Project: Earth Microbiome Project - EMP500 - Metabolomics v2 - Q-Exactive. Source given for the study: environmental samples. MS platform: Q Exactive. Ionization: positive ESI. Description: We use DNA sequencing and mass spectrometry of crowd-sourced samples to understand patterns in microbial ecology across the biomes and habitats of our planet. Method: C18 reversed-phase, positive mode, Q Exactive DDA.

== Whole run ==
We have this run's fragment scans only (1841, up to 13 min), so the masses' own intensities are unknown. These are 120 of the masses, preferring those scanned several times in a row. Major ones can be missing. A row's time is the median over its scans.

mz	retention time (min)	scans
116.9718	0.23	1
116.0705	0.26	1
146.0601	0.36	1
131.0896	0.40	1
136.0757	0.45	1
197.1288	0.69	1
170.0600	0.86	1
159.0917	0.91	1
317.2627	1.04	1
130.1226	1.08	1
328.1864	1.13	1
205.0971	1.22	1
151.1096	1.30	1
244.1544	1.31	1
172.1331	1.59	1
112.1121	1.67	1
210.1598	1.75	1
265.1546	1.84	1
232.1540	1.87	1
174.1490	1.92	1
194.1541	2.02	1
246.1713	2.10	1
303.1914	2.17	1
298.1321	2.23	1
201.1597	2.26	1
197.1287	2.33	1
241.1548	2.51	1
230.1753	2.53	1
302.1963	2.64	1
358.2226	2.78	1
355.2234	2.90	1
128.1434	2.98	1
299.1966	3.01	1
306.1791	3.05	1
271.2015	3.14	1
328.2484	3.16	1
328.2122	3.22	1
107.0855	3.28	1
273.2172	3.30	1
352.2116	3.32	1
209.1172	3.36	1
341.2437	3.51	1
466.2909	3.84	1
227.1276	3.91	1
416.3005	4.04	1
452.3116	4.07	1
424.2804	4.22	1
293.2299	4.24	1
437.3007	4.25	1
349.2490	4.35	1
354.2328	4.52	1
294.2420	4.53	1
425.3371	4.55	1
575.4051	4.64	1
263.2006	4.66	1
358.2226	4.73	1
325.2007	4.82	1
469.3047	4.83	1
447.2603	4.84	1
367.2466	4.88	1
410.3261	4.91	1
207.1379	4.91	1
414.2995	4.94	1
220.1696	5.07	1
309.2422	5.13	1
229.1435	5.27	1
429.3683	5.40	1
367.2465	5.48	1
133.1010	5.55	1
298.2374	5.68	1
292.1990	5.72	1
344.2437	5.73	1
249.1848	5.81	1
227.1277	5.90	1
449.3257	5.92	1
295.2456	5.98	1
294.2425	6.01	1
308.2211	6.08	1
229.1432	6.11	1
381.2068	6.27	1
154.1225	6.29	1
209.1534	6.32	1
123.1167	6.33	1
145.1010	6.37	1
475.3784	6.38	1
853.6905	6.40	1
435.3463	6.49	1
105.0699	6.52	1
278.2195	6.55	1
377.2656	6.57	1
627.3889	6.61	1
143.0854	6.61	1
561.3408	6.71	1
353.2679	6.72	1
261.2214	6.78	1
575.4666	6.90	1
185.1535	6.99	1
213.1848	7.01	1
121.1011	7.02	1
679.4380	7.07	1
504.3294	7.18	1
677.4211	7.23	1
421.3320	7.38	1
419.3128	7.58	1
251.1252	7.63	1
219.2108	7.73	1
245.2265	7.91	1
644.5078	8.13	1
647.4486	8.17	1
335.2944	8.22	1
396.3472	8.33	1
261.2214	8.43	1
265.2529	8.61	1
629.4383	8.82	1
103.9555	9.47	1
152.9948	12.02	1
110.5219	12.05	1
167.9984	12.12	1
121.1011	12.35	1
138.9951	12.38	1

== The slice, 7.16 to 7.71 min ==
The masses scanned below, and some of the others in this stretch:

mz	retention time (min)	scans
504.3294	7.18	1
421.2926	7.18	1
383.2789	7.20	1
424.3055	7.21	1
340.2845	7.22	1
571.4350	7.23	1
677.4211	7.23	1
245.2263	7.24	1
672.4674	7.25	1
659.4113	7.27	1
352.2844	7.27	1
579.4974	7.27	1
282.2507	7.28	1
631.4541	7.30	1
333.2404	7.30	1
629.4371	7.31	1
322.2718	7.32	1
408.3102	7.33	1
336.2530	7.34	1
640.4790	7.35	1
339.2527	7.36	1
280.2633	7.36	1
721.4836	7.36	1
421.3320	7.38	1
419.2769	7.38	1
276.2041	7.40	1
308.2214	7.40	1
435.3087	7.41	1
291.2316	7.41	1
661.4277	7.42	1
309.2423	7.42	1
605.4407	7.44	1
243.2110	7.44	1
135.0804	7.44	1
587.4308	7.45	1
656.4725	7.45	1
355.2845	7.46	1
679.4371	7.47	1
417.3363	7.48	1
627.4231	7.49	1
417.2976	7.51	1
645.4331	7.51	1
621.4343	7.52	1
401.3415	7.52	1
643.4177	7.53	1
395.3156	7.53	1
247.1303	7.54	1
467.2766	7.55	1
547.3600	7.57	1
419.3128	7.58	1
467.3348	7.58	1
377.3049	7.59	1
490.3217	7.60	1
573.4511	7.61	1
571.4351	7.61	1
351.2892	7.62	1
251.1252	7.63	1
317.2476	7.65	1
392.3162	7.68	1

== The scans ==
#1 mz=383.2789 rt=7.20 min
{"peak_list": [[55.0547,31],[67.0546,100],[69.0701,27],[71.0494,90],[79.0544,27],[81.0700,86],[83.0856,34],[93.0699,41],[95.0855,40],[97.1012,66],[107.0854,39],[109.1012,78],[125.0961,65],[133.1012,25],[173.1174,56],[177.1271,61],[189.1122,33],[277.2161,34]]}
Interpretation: The ion is C22H39O5+. Another ion of the same compound would help confirm this.
Peak formulas, by exact mass:
m/z 277.2161 C18H29O2+
m/z 189.1122 C9H17O4+
m/z 177.1271 C12H17O+
m/z 173.1174 C9H17O3+
m/z 125.0961 C8H13O+
m/z 109.1012 C8H13+
m/z 107.0854 C8H11+
m/z 97.1012 C7H13+
m/z 95.0855 C7H11+
m/z 93.0699 C7H9+
m/z 83.0856 C6H11+
m/z 81.0700 C6H9+
m/z 79.0544 C6H7+
m/z 71.0494 C4H7O+
m/z 69.0701 C5H9+
m/z 67.0546 C5H7+
m/z 55.0547 C4H7+

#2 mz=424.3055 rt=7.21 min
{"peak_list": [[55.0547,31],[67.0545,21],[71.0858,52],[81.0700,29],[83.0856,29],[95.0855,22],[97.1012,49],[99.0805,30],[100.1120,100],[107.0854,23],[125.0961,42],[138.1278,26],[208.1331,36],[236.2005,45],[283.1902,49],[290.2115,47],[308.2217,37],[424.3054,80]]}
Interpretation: Ion formula probably C24H42NO5+.
Peak formulas, by exact mass:
m/z 424.3054 C24H42NO5+ (precursor)
m/z 308.2217 C18H30NO3+
m/z 290.2115 C18H28NO2+
m/z 283.1902 C16H27O4+
m/z 236.2005 C15H26NO+
m/z 208.1331 C12H18NO2+
m/z 138.1278 C9H16N+
m/z 125.0961 C8H13O+
m/z 107.0854 C8H11+
m/z 100.1120 C6H14N+
m/z 99.0805 C6H11O+
m/z 97.1012 C7H13+
m/z 95.0855 C7H11+
m/z 83.0856 C6H11+
m/z 81.0700 C6H9+
m/z 71.0858 C5H11+
m/z 67.0545 C5H7+
m/z 55.0547 C4H7+

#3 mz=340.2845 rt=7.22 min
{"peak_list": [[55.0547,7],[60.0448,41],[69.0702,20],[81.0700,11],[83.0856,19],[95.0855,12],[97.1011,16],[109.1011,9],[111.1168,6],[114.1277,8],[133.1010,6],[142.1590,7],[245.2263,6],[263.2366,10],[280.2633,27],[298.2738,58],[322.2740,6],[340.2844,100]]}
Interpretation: C20H38NO3+; most likely C20H37NO3 as [M+H]+. No structure assigned.
Peak formulas, by exact mass:
m/z 340.2844 C20H38NO3+ (precursor)
m/z 322.2740 C20H36NO2+
m/z 298.2738 C18H36NO2+
m/z 280.2633 C18H34NO+
m/z 263.2366 C18H31O+
m/z 245.2263 C18H29+
m/z 142.1590 C9H20N+
m/z 114.1277 C7H16N+
m/z 111.1168 C8H15+
m/z 109.1011 C8H13+
m/z 97.1011 C7H13+
m/z 95.0855 C7H11+
m/z 83.0856 C6H11+
m/z 81.0700 C6H9+
m/z 69.0702 C5H9+
m/z 60.0448 C2H6NO+
m/z 55.0547 C4H7+

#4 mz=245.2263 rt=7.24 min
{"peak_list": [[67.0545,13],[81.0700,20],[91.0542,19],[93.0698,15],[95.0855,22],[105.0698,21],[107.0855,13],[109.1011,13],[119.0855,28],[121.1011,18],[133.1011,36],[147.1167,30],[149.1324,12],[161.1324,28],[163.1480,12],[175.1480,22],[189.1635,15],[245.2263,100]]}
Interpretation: The ion is C18H29+.
Peak formulas, by exact mass:
m/z 245.2263 C18H29+ (precursor)
m/z 189.1635 C14H21+
m/z 175.1480 C13H19+
m/z 163.1480 C12H19+
m/z 161.1324 C12H17+
m/z 149.1324 C11H17+
m/z 147.1167 C11H15+
m/z 119.0855 C9H11+
m/z 109.1011 C8H13+
m/z 107.0855 C8H11+
m/z 105.0698 C8H9+
m/z 95.0855 C7H11+
m/z 93.0698 C7H9+
m/z 91.0542 C7H7+
m/z 81.0700 C6H9+
m/z 67.0545 C5H7+

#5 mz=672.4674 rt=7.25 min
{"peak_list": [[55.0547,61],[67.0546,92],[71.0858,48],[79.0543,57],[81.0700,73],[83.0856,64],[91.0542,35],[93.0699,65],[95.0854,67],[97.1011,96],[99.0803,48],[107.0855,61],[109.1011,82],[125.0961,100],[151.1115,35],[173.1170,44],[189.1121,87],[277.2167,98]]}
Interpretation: Ion formula probably C36H66NO10+.
Peak formulas, by exact mass:
m/z 277.2167 C18H29O2+
m/z 189.1121 C9H17O4+
m/z 173.1170 C9H17O3+
m/z 151.1115 C10H15O+
m/z 125.0961 C8H13O+
m/z 109.1011 C8H13+
m/z 107.0855 C8H11+
m/z 99.0803 C6H11O+
m/z 97.1011 C7H13+
m/z 95.0854 C7H11+
m/z 93.0699 C7H9+
m/z 91.0542 C7H7+
m/z 83.0856 C6H11+
m/z 81.0700 C6H9+
m/z 79.0543 C6H7+
m/z 71.0858 C5H11+
m/z 67.0546 C5H7+
m/z 55.0547 C4H7+

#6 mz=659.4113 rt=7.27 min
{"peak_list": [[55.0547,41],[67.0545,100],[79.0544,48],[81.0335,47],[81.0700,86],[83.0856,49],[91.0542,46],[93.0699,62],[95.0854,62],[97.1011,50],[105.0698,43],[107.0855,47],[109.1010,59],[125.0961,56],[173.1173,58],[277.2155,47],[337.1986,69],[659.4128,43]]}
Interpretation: Small ions: 173.1173 C9H17O3+, 125.0961 C8H13O+, 109.1010 C8H13+, 107.0855 C8H11+, 105.0698 C8H9+, 97.1011 C7H13+, 95.0854 C7H11+, 93.0699 C7H9+, 91.0542 C7H7+, 83.0856 C6H11+, 81.0700 C6H9+, 81.0335 C5H5O+, 79.0544 C6H7+, 67.0545 C5H7+, 55.0547 C4H7+.

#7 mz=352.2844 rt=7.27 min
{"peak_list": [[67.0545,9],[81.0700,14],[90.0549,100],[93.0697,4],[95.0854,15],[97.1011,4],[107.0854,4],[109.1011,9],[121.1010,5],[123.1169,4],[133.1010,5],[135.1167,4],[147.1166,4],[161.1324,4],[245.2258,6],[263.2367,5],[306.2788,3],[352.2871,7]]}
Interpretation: Lipid FA 18:2 amide of alanine (C21H37NO3, [M+H]+), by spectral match.
Peak formulas, by exact mass:
m/z 352.2871 C21H38NO3+ (precursor)
m/z 263.2367 C18H31O+
m/z 245.2258 C18H29+
m/z 161.1324 C12H17+
m/z 147.1166 C11H15+
m/z 135.1167 C10H15+
m/z 123.1169 C9H15+
m/z 109.1011 C8H13+
m/z 107.0854 C8H11+
m/z 97.1011 C7H13+
m/z 95.0854 C7H11+
m/z 93.0697 C7H9+
m/z 90.0549 C3H8NO2+
m/z 81.0700 C6H9+
m/z 67.0545 C5H7+

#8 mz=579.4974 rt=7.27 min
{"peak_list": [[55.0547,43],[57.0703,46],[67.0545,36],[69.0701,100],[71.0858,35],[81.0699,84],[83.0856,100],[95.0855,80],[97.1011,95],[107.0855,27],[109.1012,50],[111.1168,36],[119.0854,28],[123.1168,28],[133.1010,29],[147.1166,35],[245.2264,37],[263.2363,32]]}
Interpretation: Ion formula probably C36H67O5+. Another ion of the same compound would help confirm this.
Peak formulas, by exact mass:
m/z 263.2363 C18H31O+
m/z 245.2264 C18H29+
m/z 147.1166 C11H15+
m/z 123.1168 C9H15+
m/z 119.0854 C9H11+
m/z 111.1168 C8H15+
m/z 109.1012 C8H13+
m/z 107.0855 C8H11+
m/z 97.1011 C7H13+
m/z 95.0855 C7H11+
m/z 83.0856 C6H11+
m/z 81.0699 C6H9+
m/z 71.0858 C5H11+
m/z 69.0701 C5H9+
m/z 67.0545 C5H7+
m/z 57.0703 C4H9+
m/z 55.0547 C4H7+

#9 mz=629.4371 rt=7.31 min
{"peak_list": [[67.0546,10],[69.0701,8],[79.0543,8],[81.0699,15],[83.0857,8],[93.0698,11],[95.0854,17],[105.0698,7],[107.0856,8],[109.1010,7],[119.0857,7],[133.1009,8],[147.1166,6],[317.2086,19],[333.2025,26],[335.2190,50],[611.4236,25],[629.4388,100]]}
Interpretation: Ion formula probably C33H61N2O9+.
Peak formulas, by exact mass:
m/z 629.4388 C33H61N2O9+ (precursor)
m/z 333.2025 C15H29N2O6+
m/z 147.1166 C11H15+
m/z 119.0857 C9H11+
m/z 109.1010 C8H13+
m/z 107.0856 C8H11+
m/z 105.0698 C8H9+
m/z 95.0854 C7H11+
m/z 93.0698 C7H9+
m/z 83.0857 C6H11+
m/z 81.0699 C6H9+
m/z 79.0543 C6H7+
m/z 69.0701 C5H9+
m/z 67.0546 C5H7+

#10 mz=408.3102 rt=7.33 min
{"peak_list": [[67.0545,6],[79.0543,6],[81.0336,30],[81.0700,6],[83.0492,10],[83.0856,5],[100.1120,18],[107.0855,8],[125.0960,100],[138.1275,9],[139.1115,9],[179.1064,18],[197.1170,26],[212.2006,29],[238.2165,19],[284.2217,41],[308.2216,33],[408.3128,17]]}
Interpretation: The ion is C24H42NO4+.
Peak formulas, by exact mass:
m/z 408.3128 C24H42NO4+ (precursor)
m/z 308.2216 C18H30NO3+
m/z 284.2217 C16H30NO3+
m/z 238.2165 C15H28NO+
m/z 212.2006 C13H26NO+
m/z 197.1170 C11H17O3+
m/z 179.1064 C11H15O2+
m/z 139.1115 C9H15O+
m/z 138.1275 C9H16N+
m/z 125.0960 C8H13O+
m/z 107.0855 C8H11+
m/z 100.1120 C6H14N+
m/z 83.0856 C6H11+
m/z 83.0492 C5H7O+
m/z 81.0700 C6H9+
m/z 81.0336 C5H5O+
m/z 79.0543 C6H7+
m/z 67.0545 C5H7+

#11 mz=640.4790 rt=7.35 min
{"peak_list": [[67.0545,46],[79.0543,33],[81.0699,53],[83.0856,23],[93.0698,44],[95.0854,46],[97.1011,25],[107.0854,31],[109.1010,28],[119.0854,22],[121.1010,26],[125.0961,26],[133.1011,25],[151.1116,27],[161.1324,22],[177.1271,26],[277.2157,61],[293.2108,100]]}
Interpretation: C36H66NO8+; most likely C36H62O8 as [M+NH4]+. No structure assigned.
Peak formulas, by exact mass:
m/z 293.2108 C18H29O3+
m/z 277.2157 C18H29O2+
m/z 177.1271 C12H17O+
m/z 161.1324 C12H17+
m/z 151.1116 C10H15O+
m/z 125.0961 C8H13O+
m/z 119.0854 C9H11+
m/z 109.1010 C8H13+
m/z 107.0854 C8H11+
m/z 97.1011 C7H13+
m/z 95.0854 C7H11+
m/z 93.0698 C7H9+
m/z 83.0856 C6H11+
m/z 81.0699 C6H9+
m/z 79.0543 C6H7+
m/z 67.0545 C5H7+

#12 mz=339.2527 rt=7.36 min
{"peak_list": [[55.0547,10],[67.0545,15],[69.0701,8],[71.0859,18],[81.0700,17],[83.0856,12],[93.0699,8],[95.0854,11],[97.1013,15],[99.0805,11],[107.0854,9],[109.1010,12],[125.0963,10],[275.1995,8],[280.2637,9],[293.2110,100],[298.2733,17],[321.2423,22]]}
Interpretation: C20H35O4+; most likely C20H34O4 as [M+H]+. No structure assigned.
Peak formulas, by exact mass:
m/z 321.2423 C20H33O3+
m/z 293.2110 C18H29O3+
m/z 125.0963 C8H13O+
m/z 109.1010 C8H13+
m/z 107.0854 C8H11+
m/z 99.0805 C6H11O+
m/z 97.1013 C7H13+
m/z 95.0854 C7H11+
m/z 93.0699 C7H9+
m/z 83.0856 C6H11+
m/z 81.0700 C6H9+
m/z 71.0859 C5H11+
m/z 69.0701 C5H9+
m/z 67.0545 C5H7+
m/z 55.0547 C4H7+

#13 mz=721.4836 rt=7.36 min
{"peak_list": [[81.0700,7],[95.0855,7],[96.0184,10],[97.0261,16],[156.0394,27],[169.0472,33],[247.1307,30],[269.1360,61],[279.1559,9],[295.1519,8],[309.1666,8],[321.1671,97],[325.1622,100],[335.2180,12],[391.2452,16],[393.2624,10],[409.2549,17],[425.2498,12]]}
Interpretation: Small ions: 95.0855 C7H11+, 81.0700 C6H9+.

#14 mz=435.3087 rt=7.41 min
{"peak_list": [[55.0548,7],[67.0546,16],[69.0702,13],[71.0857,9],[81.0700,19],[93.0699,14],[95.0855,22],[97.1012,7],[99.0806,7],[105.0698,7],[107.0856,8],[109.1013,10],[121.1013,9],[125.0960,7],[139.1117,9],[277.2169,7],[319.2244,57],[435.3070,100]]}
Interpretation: Ion formula probably C24H44NaO5+.
Peak formulas, by exact mass:
m/z 435.3070 C24H44NaO5+ (precursor)
m/z 319.2244 C18H32NaO3+
m/z 277.2169 C18H29O2+
m/z 139.1117 C9H15O+
m/z 125.0960 C8H13O+
m/z 109.1013 C8H13+
m/z 107.0856 C8H11+
m/z 105.0698 C8H9+
m/z 99.0806 C6H11O+
m/z 97.1012 C7H13+
m/z 95.0855 C7H11+
m/z 93.0699 C7H9+
m/z 81.0700 C6H9+
m/z 71.0857 C5H11+
m/z 69.0702 C5H9+
m/z 67.0546 C5H7+
m/z 55.0548 C4H7+

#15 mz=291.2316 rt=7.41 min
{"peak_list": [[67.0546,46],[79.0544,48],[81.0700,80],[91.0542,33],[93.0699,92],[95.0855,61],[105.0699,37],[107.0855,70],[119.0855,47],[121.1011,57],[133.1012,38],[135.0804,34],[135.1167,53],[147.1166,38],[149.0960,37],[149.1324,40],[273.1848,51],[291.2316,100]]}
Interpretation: The ion is C19H31O2+.
Peak formulas, by exact mass:
m/z 291.2316 C19H31O2+ (precursor)
m/z 149.1324 C11H17+
m/z 149.0960 C10H13O+
m/z 147.1166 C11H15+
m/z 135.1167 C10H15+
m/z 135.0804 C9H11O+
m/z 119.0855 C9H11+
m/z 107.0855 C8H11+
m/z 105.0699 C8H9+
m/z 95.0855 C7H11+
m/z 93.0699 C7H9+
m/z 91.0542 C7H7+
m/z 81.0700 C6H9+
m/z 79.0544 C6H7+
m/z 67.0546 C5H7+

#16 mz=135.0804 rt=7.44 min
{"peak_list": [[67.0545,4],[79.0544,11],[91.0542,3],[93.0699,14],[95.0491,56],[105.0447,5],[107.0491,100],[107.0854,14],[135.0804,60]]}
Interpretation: The ion is C9H11O+.
Peak formulas, by exact mass:
m/z 135.0804 C9H11O+ (precursor)
m/z 107.0854 C8H11+
m/z 107.0491 C7H7O+
m/z 95.0491 C6H7O+
m/z 93.0699 C7H9+
m/z 79.0544 C6H7+
m/z 67.0545 C5H7+

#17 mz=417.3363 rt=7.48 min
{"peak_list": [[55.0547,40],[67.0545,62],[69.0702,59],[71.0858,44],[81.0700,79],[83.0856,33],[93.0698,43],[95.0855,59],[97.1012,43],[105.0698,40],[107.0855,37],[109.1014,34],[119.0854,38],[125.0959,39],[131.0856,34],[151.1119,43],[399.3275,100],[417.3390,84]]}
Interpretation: The ion is C27H45O3+.
Peak formulas, by exact mass:
m/z 417.3390 C27H45O3+ (precursor)
m/z 151.1119 C10H15O+
m/z 131.0856 C10H11+
m/z 125.0959 C8H13O+
m/z 119.0854 C9H11+
m/z 109.1014 C8H13+
m/z 107.0855 C8H11+
m/z 105.0698 C8H9+
m/z 97.1012 C7H13+
m/z 95.0855 C7H11+
m/z 93.0698 C7H9+
m/z 83.0856 C6H11+
m/z 81.0700 C6H9+
m/z 71.0858 C5H11+
m/z 69.0702 C5H9+
m/z 67.0545 C5H7+
m/z 55.0547 C4H7+

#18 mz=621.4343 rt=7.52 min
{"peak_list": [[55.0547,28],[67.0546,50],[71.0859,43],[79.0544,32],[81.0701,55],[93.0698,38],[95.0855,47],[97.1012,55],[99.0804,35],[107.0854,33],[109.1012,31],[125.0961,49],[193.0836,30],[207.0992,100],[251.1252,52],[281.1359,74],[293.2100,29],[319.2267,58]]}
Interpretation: Ion formula probably C36H61O8+. This scan alone may not settle the call.
Peak formulas, by exact mass:
m/z 319.2267 C20H31O3+
m/z 125.0961 C8H13O+
m/z 109.1012 C8H13+
m/z 107.0854 C8H11+
m/z 99.0804 C6H11O+
m/z 97.1012 C7H13+
m/z 95.0855 C7H11+
m/z 93.0698 C7H9+
m/z 81.0701 C6H9+
m/z 79.0544 C6H7+
m/z 71.0859 C5H11+
m/z 67.0546 C5H7+
m/z 55.0547 C4H7+

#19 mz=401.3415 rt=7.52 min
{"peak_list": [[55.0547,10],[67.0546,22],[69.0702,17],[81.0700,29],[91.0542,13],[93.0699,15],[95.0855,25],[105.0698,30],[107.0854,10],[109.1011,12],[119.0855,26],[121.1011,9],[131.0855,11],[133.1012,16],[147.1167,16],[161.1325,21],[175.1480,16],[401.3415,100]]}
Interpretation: The ion is C27H45O2+.
Peak formulas, by exact mass:
m/z 401.3415 C27H45O2+ (precursor)
m/z 175.1480 C13H19+
m/z 161.1325 C12H17+
m/z 147.1167 C11H15+
m/z 131.0855 C10H11+
m/z 119.0855 C9H11+
m/z 109.1011 C8H13+
m/z 107.0854 C8H11+
m/z 105.0698 C8H9+
m/z 95.0855 C7H11+
m/z 93.0699 C7H9+
m/z 91.0542 C7H7+
m/z 81.0700 C6H9+
m/z 69.0702 C5H9+
m/z 67.0546 C5H7+
m/z 55.0547 C4H7+

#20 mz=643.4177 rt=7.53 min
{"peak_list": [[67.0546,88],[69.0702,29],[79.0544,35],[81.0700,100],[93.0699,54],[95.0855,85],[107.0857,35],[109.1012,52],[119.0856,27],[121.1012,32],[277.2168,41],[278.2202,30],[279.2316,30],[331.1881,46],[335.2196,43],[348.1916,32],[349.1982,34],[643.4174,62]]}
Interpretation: Ion formula probably C36H60NaO8+.
Peak formulas, by exact mass:
m/z 643.4174 C36H60NaO8+ (precursor)
m/z 349.1982 C18H30NaO5+
m/z 348.1916 C18H29NaO5+•
m/z 335.2196 C18H32NaO4+
m/z 331.1881 C18H28NaO4+
m/z 279.2316 C18H31O2+
m/z 277.2168 C18H29O2+
m/z 119.0856 C9H11+
m/z 109.1012 C8H13+
m/z 107.0857 C8H11+
m/z 95.0855 C7H11+
m/z 93.0699 C7H9+
m/z 81.0700 C6H9+
m/z 79.0544 C6H7+
m/z 69.0702 C5H9+
m/z 67.0546 C5H7+

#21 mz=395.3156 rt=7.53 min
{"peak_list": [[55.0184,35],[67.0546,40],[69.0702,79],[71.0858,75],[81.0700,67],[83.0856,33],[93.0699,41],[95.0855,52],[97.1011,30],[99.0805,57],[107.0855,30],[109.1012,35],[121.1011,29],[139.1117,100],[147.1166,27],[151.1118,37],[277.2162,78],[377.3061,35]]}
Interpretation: The ion is C24H43O4+.
Peak formulas, by exact mass:
m/z 377.3061 C24H41O3+
m/z 277.2162 C18H29O2+
m/z 151.1118 C10H15O+
m/z 147.1166 C11H15+
m/z 139.1117 C9H15O+
m/z 109.1012 C8H13+
m/z 107.0855 C8H11+
m/z 99.0805 C6H11O+
m/z 97.1011 C7H13+
m/z 95.0855 C7H11+
m/z 93.0699 C7H9+
m/z 83.0856 C6H11+
m/z 81.0700 C6H9+
m/z 71.0858 C5H11+
m/z 69.0702 C5H9+
m/z 67.0546 C5H7+
m/z 55.0184 C3H3O+

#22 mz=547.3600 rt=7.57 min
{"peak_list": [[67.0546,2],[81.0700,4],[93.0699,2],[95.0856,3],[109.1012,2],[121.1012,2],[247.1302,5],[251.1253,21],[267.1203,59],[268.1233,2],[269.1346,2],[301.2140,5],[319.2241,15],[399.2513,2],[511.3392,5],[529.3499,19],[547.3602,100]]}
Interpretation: C30H52NaO7+; most likely C30H52O7 as [M+Na]+. No structure assigned.
Peak formulas, by exact mass:
m/z 547.3602 C30H52NaO7+ (precursor)
m/z 529.3499 C30H50NaO6+
m/z 399.2513 C23H36NaO4+
m/z 319.2241 C18H32NaO3+
m/z 301.2140 C18H30NaO2+
m/z 267.1203 C12H20NaO5+
m/z 251.1253 C12H20NaO4+
m/z 247.1302 C13H20NaO3+
m/z 95.0856 C7H11+
m/z 81.0700 C6H9+

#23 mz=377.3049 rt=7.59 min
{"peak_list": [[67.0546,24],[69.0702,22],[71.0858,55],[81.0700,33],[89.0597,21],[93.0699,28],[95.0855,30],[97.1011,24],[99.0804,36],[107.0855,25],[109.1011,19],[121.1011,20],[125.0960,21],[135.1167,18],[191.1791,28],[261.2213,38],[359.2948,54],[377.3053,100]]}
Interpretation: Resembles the [M+H-H2O]+ spectrum of FA 20:3 (m/z 289.2526); the precursor differs by +C4H8O2. (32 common, 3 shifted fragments) Ion formula C24H41O3+. The scaffold is a hypothesis.
Peak formulas, by exact mass:
m/z 377.3053 C24H41O3+ (precursor)
m/z 359.2948 C24H39O2+
m/z 191.1791 C14H23+
m/z 135.1167 C10H15+
m/z 109.1011 C8H13+
m/z 107.0855 C8H11+
m/z 99.0804 C6H11O+
m/z 97.1011 C7H13+
m/z 95.0855 C7H11+
m/z 93.0699 C7H9+
m/z 81.0700 C6H9+
m/z 71.0858 C5H11+
m/z 69.0702 C5H9+
m/z 67.0546 C5H7+

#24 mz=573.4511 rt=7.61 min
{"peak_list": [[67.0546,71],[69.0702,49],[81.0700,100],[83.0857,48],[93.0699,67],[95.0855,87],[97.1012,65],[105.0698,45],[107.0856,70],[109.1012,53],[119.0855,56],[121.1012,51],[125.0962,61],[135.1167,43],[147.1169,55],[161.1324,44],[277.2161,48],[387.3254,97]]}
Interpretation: Ion formula probably C36H61O5+. Another ion of the same compound would help confirm this.
Peak formulas, by exact mass:
m/z 387.3254 C26H43O2+
m/z 277.2161 C18H29O2+
m/z 161.1324 C12H17+
m/z 147.1169 C11H15+
m/z 135.1167 C10H15+
m/z 125.0962 C8H13O+
m/z 119.0855 C9H11+
m/z 109.1012 C8H13+
m/z 107.0856 C8H11+
m/z 105.0698 C8H9+
m/z 97.1012 C7H13+
m/z 95.0855 C7H11+
m/z 93.0699 C7H9+
m/z 83.0857 C6H11+
m/z 81.0700 C6H9+
m/z 69.0702 C5H9+
m/z 67.0546 C5H7+

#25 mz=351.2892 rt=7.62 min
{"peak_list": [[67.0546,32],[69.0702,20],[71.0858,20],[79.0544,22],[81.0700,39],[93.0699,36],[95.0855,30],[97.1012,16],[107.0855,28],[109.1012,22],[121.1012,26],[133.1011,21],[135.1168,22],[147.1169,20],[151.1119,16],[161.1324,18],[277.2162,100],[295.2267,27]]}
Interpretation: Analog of FA 18:3;O; mass difference +56.0626, +C4H8. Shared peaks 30, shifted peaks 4. Likely C22H38O3, observed as [M+H]+. Probably C4H8 more (longer chain); the site is not known. The scaffold is a hypothesis.
Peak formulas, by exact mass:
m/z 277.2162 C18H29O2+
m/z 161.1324 C12H17+
m/z 151.1119 C10H15O+
m/z 147.1169 C11H15+
m/z 135.1168 C10H15+
m/z 109.1012 C8H13+
m/z 107.0855 C8H11+
m/z 97.1012 C7H13+
m/z 95.0855 C7H11+
m/z 93.0699 C7H9+
m/z 81.0700 C6H9+
m/z 79.0544 C6H7+
m/z 71.0858 C5H11+
m/z 69.0702 C5H9+
m/z 67.0546 C5H7+

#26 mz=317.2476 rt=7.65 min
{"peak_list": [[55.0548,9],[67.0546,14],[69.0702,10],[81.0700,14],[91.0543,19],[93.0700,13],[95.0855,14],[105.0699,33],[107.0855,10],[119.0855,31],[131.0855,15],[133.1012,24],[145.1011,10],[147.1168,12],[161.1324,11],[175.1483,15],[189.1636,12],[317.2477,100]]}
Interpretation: The ion is C21H33O2+.
Peak formulas, by exact mass:
m/z 317.2477 C21H33O2+ (precursor)
m/z 189.1636 C14H21+
m/z 175.1483 C13H19+
m/z 161.1324 C12H17+
m/z 147.1168 C11H15+
m/z 145.1011 C11H13+
m/z 131.0855 C10H11+
m/z 119.0855 C9H11+
m/z 107.0855 C8H11+
m/z 105.0699 C8H9+
m/z 95.0855 C7H11+
m/z 93.0700 C7H9+
m/z 91.0543 C7H7+
m/z 81.0700 C6H9+
m/z 69.0702 C5H9+
m/z 67.0546 C5H7+
m/z 55.0548 C4H7+

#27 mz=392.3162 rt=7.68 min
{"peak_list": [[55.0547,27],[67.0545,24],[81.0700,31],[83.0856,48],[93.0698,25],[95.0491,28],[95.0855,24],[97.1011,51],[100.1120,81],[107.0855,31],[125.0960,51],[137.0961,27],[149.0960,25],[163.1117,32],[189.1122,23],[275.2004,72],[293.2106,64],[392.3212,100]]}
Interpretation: Ion formula probably C24H42NO3+. Another ion of the same compound would help confirm this.
Peak formulas, by exact mass:
m/z 293.2106 C18H29O3+
m/z 275.2004 C18H27O2+
m/z 163.1117 C11H15O+
m/z 149.0960 C10H13O+
m/z 137.0961 C9H13O+
m/z 125.0960 C8H13O+
m/z 107.0855 C8H11+
m/z 100.1120 C6H14N+
m/z 97.1011 C7H13+
m/z 95.0855 C7H11+
m/z 95.0491 C6H7O+
m/z 93.0698 C7H9+
m/z 83.0856 C6H11+
m/z 81.0700 C6H9+
m/z 67.0545 C5H7+
m/z 55.0547 C4H7+

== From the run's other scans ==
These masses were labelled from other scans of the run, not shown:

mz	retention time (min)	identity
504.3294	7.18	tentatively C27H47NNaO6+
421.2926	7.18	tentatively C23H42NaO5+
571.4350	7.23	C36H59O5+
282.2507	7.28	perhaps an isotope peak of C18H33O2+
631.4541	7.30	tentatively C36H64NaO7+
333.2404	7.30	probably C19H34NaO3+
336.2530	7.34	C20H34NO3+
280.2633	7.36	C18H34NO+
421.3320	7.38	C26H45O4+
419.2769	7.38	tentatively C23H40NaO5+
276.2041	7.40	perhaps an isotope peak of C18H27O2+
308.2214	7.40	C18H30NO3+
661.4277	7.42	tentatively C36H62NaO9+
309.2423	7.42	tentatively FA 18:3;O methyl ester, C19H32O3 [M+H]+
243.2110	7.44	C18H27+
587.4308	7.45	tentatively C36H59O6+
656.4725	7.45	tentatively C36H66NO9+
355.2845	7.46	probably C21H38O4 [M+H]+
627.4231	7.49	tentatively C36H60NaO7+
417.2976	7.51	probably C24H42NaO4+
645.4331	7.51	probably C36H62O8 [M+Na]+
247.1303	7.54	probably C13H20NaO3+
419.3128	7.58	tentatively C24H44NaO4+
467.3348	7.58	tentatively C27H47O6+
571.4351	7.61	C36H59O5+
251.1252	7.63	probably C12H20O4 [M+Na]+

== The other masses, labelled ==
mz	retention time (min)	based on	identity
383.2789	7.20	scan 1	probably C22H39O5+
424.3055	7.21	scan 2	tentatively C24H42NO5+
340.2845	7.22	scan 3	probably C20H37NO3 [M+H]+
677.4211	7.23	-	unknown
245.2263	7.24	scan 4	C18H29+
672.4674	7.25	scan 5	tentatively C36H66NO10+
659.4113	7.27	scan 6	unknown
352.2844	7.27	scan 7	putatively FA 18:2 amide of alanine, C21H37NO3 [M+H]+
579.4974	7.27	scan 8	tentatively C36H67O5+
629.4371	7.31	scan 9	tentatively C33H61N2O9+
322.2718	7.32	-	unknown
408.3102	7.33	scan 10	C24H42NO4+
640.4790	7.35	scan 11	probably C36H62O8 [M+NH4]+
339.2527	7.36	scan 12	probably C20H34O4 [M+H]+
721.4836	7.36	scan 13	unknown
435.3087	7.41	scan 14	tentatively C24H44NaO5+
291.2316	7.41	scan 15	C19H31O2+
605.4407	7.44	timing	probably [M+H-H2O]+ of the molecule that gives 640.4790 (C36H62O8)
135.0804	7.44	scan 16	C9H11O+
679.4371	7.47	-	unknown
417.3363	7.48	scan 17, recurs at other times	C27H45O3+ (perhaps background, or a peak's tail)
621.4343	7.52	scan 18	tentatively C36H61O8+
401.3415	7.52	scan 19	C27H45O2+
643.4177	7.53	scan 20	tentatively C36H60NaO8+
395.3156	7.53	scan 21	C24H43O4+
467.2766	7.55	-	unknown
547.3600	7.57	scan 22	probably C30H52O7 [M+Na]+
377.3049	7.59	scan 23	C24H41O3+
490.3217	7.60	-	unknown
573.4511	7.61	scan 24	tentatively C36H61O5+
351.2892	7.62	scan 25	probably C22H38O3 [M+H]+
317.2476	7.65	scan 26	C21H33O2+
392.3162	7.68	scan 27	tentatively C24H42NO3+

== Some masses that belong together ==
- At 7.35 min, 2 masses probably come from one molecule, C36H62O8: 640.4790 [M+NH4]+ and 605.4407 [M+H-H2O]+.